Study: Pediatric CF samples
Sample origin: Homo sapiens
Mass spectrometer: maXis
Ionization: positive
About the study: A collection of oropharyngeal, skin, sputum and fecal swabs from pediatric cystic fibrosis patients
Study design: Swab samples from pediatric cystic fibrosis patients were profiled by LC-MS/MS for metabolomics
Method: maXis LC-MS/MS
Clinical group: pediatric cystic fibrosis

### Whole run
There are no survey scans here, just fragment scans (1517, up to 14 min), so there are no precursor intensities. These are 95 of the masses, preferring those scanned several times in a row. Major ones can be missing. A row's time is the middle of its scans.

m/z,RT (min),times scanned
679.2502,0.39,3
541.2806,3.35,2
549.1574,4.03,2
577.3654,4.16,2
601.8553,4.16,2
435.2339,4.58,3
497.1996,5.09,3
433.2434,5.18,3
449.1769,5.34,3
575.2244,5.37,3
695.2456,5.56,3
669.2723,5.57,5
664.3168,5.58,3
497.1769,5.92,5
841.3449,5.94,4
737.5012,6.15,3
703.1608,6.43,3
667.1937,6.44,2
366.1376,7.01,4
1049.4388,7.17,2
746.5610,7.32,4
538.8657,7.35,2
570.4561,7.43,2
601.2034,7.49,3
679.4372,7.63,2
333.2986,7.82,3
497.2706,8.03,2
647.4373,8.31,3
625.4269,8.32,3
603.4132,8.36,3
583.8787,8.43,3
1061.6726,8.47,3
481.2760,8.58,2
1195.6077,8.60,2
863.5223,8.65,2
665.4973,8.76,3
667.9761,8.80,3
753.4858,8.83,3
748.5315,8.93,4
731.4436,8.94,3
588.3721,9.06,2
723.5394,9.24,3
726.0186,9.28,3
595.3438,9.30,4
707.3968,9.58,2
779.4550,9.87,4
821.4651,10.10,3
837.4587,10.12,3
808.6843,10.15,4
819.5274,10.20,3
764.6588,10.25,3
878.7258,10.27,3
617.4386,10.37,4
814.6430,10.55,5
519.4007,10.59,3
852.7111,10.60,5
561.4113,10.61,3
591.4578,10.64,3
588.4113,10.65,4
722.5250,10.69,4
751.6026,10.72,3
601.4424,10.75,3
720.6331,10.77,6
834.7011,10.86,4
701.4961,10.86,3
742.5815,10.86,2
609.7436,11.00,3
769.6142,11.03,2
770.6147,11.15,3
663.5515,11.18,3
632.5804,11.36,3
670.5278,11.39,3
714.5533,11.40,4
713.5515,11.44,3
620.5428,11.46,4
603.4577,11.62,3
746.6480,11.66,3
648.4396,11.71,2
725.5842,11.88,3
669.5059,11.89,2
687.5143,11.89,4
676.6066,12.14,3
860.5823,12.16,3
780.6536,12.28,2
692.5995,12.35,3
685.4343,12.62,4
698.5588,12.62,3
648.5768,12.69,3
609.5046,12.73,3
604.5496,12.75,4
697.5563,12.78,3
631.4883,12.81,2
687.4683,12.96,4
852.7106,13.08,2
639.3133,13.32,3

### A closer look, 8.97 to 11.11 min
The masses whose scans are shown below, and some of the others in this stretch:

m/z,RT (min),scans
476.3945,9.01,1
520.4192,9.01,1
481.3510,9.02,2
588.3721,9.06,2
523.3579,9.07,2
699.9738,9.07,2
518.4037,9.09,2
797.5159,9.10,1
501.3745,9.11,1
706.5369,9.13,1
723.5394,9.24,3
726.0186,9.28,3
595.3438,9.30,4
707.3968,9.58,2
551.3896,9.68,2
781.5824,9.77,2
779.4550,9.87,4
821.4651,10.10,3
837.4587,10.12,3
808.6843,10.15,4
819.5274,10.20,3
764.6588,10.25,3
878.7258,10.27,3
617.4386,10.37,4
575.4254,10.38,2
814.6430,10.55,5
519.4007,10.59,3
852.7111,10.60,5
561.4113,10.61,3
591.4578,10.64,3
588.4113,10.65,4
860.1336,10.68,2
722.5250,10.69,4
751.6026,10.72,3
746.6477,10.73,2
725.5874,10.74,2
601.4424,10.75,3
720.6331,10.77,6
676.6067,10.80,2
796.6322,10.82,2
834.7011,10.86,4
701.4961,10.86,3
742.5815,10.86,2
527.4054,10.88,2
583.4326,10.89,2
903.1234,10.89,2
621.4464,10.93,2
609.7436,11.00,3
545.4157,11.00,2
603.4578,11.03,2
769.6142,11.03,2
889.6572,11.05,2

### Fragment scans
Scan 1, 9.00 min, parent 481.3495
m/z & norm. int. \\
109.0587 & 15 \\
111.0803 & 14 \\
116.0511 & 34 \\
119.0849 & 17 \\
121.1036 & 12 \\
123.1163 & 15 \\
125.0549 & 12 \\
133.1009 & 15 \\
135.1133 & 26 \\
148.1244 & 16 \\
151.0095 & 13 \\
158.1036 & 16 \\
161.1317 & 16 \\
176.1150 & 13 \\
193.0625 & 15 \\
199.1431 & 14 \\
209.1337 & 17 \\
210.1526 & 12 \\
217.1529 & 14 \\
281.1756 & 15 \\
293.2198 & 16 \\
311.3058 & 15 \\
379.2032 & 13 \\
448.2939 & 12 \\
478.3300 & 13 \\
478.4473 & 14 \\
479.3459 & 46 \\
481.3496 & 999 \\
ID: Tentative composition C26H50NaO6+. Another ion of the same compound would help confirm this.

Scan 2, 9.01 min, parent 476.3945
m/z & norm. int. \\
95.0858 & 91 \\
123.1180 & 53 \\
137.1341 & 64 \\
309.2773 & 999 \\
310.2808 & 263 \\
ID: Tentative composition C26H54NO6+. Much of the strong signal is not assigned to this ion.

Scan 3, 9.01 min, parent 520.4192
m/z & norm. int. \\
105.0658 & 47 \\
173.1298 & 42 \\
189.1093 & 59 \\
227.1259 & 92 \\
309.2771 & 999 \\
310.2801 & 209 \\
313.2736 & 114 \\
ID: Composition C28H58NO7+; not identified further. A better scan would help confirm this. Much of the strong signal is not assigned to this ion.

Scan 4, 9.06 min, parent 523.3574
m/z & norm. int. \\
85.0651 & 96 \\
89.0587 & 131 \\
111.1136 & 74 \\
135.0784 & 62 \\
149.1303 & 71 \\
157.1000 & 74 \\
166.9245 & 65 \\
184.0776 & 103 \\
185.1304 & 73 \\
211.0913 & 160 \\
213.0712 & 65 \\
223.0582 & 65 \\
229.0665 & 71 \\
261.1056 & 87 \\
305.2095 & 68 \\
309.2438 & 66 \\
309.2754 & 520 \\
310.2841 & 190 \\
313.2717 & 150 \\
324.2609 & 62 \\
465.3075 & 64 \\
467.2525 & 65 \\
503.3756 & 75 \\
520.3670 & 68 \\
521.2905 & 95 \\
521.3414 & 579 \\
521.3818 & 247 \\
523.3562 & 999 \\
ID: Tentative composition C28H52NaO7+. A better scan would help confirm this.

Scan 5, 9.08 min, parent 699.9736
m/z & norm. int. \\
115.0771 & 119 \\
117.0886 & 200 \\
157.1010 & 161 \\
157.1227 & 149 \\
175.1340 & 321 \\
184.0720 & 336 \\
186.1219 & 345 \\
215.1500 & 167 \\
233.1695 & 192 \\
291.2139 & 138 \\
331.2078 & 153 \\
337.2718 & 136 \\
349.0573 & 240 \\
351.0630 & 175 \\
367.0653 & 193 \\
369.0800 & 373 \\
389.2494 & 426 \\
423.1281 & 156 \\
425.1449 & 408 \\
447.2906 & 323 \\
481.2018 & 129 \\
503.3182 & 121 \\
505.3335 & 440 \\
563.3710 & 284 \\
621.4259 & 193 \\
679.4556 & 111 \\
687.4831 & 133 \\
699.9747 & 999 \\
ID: Small ions: 157.1227 C9H17O2+, 157.1010 C12H13+. No confident formula. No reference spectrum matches.

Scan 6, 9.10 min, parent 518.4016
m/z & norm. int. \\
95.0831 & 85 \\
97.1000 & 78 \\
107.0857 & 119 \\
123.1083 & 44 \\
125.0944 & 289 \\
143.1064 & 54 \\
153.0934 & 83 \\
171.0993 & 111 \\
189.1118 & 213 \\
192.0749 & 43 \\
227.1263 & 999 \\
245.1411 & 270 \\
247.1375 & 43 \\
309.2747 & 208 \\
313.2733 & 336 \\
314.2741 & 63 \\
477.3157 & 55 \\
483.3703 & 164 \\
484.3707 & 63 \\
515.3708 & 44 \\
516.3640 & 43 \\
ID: Tentative composition C28H56NO7+. A better scan would help confirm this.
Peak formulas, by exact mass: 313.2733 C19H37O3+; 245.1411 C15H19NO2+•; 227.1263 C12H19O4+; 189.1118 C9H17O4+; 143.1064 C8H15O2+; 107.0857 C8H11+; 97.1000 C7H13+

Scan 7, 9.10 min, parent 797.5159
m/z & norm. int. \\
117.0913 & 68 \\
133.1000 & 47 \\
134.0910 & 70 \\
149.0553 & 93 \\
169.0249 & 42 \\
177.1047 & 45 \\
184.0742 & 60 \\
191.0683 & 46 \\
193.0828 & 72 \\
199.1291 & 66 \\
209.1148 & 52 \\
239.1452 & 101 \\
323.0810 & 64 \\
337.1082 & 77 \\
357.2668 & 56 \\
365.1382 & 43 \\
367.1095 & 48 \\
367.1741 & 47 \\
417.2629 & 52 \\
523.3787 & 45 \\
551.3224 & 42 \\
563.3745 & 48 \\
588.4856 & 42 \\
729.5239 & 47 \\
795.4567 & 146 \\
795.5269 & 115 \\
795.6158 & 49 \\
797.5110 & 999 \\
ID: Small ions: 133.1000 C10H13+, 117.0913 C6H13O2+. No confident formula. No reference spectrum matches.

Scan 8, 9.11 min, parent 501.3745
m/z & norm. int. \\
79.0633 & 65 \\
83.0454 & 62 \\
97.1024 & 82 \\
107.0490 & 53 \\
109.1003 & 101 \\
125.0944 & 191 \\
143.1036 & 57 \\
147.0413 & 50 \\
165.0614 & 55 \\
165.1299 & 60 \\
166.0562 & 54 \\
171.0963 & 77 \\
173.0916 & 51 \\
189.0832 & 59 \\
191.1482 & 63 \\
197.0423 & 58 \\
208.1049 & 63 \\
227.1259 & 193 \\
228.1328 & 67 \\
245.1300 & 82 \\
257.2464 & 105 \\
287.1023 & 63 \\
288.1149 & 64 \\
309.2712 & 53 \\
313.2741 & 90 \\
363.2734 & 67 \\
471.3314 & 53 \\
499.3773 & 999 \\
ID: Tentative composition C28H53O7+. A better scan would help confirm this. Much of the strong signal is not assigned to this ion.

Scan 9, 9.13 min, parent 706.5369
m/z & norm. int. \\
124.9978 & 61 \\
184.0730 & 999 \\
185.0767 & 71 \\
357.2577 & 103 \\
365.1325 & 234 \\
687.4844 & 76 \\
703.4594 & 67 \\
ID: Lipid: PC 30:0 (C38H76NO8P, [M+H]+). Only the total of carbons and double bonds is known.
Peak formulas, by exact mass: 357.2577 C27H33+; 184.0730 C5H15NO4P+

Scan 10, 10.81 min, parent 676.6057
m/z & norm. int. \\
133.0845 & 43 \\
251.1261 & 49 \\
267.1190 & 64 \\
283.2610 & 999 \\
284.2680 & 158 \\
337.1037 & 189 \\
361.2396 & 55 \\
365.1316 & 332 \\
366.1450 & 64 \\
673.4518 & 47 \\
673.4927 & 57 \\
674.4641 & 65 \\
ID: [M+NH4]+ of C39H78O7; a weak lead is CCCCCCCCCCCCCCCC(=O)OCCOCCOCCOCCOCCOCCCCCCCCCCCCC or something close to it.
Peak formulas, by exact mass: 283.2610 C18H35O2+

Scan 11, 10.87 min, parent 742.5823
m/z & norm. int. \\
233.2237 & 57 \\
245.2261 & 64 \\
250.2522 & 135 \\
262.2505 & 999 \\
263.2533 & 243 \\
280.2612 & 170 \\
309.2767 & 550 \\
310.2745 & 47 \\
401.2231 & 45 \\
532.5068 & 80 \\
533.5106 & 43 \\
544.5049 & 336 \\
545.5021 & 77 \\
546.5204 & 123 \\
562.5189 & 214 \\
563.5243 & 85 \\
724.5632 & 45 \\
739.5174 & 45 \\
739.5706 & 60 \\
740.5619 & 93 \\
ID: Composition C42H80NO9+; not identified further.

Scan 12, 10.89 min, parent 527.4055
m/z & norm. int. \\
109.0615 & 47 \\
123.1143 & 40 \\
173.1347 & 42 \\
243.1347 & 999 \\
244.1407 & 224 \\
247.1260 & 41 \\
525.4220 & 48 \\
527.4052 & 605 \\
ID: Tentative composition C32H56NaO4+. Another ion of the same compound would help confirm this.
Peak formulas, by exact mass: 527.4052 precursor; 243.1347 C14H20NaO2+; 109.0615 C5H10NaO+

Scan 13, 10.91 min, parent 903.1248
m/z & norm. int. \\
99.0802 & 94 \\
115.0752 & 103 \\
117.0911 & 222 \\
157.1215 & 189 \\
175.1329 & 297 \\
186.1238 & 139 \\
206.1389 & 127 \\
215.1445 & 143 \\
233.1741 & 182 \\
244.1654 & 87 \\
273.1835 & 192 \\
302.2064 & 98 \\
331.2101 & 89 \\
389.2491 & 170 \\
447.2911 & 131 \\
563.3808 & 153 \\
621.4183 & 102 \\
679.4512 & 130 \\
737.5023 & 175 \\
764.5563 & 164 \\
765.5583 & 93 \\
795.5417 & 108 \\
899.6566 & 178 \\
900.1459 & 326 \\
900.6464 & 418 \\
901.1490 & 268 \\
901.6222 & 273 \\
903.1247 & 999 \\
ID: Small ions: 117.0911 C6H13O2+, 115.0752 C6H11O2+, 99.0802 C6H11O+. No confident formula. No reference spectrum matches.

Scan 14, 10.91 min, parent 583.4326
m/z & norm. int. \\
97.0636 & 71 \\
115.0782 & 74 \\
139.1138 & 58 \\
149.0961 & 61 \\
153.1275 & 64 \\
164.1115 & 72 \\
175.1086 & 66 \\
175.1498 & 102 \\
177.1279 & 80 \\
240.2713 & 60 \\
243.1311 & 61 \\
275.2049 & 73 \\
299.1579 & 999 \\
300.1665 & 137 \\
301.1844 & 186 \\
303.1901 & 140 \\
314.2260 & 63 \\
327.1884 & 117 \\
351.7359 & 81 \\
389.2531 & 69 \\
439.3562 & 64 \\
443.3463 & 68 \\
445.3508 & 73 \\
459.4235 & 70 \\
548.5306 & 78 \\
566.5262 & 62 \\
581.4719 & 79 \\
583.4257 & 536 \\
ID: Small ions: 153.1275 C10H17O+, 149.0961 C10H13O+. No confident formula. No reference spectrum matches.

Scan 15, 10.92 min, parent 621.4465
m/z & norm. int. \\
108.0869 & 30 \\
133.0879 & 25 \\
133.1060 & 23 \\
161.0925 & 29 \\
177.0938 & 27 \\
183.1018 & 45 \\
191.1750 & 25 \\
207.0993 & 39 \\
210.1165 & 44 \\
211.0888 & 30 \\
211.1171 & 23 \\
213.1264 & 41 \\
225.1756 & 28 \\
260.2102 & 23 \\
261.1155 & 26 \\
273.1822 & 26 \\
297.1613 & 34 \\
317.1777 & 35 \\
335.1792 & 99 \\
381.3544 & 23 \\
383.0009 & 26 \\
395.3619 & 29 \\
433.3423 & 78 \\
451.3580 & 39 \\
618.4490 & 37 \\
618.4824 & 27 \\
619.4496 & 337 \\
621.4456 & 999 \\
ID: Tentative composition C38H62NaO5+. Another ion of the same compound would help confirm this.

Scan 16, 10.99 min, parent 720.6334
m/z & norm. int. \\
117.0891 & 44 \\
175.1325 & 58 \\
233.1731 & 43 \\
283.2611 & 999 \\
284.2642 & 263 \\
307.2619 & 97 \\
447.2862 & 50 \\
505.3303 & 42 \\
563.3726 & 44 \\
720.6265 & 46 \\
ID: [M+NH4]+ of C41H82O8; a weak lead is CCCCCCCCCCCCCCCC(=O)OCCOCCOCCOCCOCCOCCOCCCCCCCCCCCCC or something close to it. A better scan would help confirm this.
Peak formulas, by exact mass: 720.6265 precursor; 307.2619 C20H35O2+; 283.2611 C18H35O2+; 233.1731 C12H25O4+; 175.1325 C9H19O3+

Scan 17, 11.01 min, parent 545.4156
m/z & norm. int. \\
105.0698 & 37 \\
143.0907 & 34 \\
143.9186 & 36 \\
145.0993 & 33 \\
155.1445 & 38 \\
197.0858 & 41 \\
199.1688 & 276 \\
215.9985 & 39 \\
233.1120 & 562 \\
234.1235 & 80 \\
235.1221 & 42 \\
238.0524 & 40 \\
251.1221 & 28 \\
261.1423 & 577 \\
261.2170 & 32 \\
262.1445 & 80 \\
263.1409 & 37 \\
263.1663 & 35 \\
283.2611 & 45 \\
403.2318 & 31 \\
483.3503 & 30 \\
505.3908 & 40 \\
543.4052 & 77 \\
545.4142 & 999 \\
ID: Tentative composition C32H58NaO5+. A better scan would help confirm this.

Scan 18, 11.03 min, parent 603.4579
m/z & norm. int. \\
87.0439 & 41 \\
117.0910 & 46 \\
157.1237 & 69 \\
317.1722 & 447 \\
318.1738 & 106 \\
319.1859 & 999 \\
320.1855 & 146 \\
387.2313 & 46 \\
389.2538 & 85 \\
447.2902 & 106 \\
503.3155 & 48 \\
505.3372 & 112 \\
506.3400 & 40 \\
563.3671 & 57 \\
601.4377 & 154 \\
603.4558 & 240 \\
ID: Tentative composition C35H64NaO6+.
Possible structures for C35H64O6 [M+Na]+ (probability): Giganin, CCCCCCCCCCCCCCC(O)C(O)CCC=CCCC(O)CCCCCC(O)CC1=CC(C)OC1=O (10%); Murisolin, CCCCCCCCCCCCC(O)C1CCC(C(O)CCCCCCCCCCC(O)CC2=CC(C)OC2=O)O1 (5%); CCCCCCCCCCCCCCC(O)C1CC(O)C(CCCCCCCCCC(O)CC2=CC(C)OC2=O)O1 (4%); Corossoline, CCCCCCCCCCCCC(O)C1CCC(C(O)CCCCC(O)CCCCCCCC2=CC(C)OC2=O)O1 (4%); Longifolicin, CCCCCCCCCCCCCCC(O)C1CCC(C(O)CCC(O)CCCCCCCC2=CC(C)OC2=O)O1 (3%); other (74%)
Peak formulas, by exact mass: 603.4558 precursor; 319.1859 C17H28NaO4+; 117.0910 C6H13O2+; 87.0439 C4H7O2+

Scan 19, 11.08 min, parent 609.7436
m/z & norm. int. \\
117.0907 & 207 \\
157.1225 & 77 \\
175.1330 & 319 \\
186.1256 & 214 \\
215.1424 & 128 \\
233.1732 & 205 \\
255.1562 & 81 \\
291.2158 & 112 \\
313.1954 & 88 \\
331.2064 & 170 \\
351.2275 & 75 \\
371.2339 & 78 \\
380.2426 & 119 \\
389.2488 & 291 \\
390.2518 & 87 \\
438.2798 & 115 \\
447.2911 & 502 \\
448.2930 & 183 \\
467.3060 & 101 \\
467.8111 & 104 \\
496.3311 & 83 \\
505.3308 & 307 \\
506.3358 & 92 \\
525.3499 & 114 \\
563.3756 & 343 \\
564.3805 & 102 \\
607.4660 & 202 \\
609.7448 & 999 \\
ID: Small ions: 157.1225 C9H17O2+, 117.0907 C6H13O2+. No confident formula. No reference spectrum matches.

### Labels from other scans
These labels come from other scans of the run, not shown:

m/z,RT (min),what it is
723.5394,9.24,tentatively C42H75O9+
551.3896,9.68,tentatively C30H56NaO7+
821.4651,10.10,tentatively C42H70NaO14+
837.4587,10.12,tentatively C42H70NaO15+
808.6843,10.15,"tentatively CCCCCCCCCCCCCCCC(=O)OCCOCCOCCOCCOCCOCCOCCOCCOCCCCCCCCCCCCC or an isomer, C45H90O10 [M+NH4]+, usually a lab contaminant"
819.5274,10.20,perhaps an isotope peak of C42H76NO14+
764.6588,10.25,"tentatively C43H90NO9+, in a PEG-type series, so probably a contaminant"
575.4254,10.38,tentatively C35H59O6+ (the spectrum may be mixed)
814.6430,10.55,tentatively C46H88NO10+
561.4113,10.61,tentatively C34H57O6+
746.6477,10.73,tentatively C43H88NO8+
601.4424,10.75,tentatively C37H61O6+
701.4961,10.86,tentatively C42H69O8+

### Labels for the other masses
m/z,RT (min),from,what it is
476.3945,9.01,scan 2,tentatively C26H54NO6+ (the spectrum may be mixed)
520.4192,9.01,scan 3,probably C28H58NO7+ (the spectrum may be mixed)
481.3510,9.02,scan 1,tentatively C26H50NaO6+
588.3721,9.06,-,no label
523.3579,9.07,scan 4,tentatively C28H52NaO7+
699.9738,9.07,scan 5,no label
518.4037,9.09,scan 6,tentatively C28H56NO7+
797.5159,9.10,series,"probably an ethoxylated polymer, one of a series 44.026 Da apart in neutral mass"
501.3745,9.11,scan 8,tentatively C28H53O7+ (the spectrum may be mixed)
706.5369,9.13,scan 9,"PC 30:0, C38H76NO8P [M+H]+"
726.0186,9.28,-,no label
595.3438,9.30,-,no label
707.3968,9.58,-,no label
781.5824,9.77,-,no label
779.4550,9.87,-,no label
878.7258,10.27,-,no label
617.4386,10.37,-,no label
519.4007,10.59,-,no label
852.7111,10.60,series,"probably an ethoxylated polymer, one of a series 44.026 Da apart in neutral mass"
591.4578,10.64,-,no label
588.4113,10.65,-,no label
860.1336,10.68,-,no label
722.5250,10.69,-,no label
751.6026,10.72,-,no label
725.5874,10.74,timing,"probably [M+Na]+ of the molecule that gives 720.6331 (C41H82O8), usually a lab contaminant"
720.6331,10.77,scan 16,"tentatively CCCCCCCCCCCCCCCC(=O)OCCOCCOCCOCCOCCOCCOCCCCCCCCCCCCC or an isomer, C41H82O8 [M+NH4]+, usually a lab contaminant"
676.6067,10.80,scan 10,"tentatively CCCCCCCCCCCCCCCC(=O)OCCOCCOCCOCCOCCOCCCCCCCCCCCCC or an isomer, C39H78O7 [M+NH4]+, usually a lab contaminant"
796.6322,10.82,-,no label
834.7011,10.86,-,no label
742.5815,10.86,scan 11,probably C42H80NO9+
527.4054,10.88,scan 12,tentatively C32H56NaO4+
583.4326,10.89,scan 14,no label
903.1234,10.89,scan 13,no label
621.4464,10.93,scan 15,tentatively C38H62NaO5+
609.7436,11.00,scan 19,no label
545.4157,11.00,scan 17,tentatively C32H58NaO5+
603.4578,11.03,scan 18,tentatively C35H64NaO6+
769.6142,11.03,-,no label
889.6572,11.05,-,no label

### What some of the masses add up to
- At 10.77 min, 2 masses probably come from one molecule, tentatively CCCCCCCCCCCCCCCC(=O)OCCOCCOCCOCCOCCOCCOCCCCCCCCCCCCC or an isomer (C41H82O8), usually a lab contaminant: 720.6331 [M+NH4]+ and 725.5874 [M+Na]+.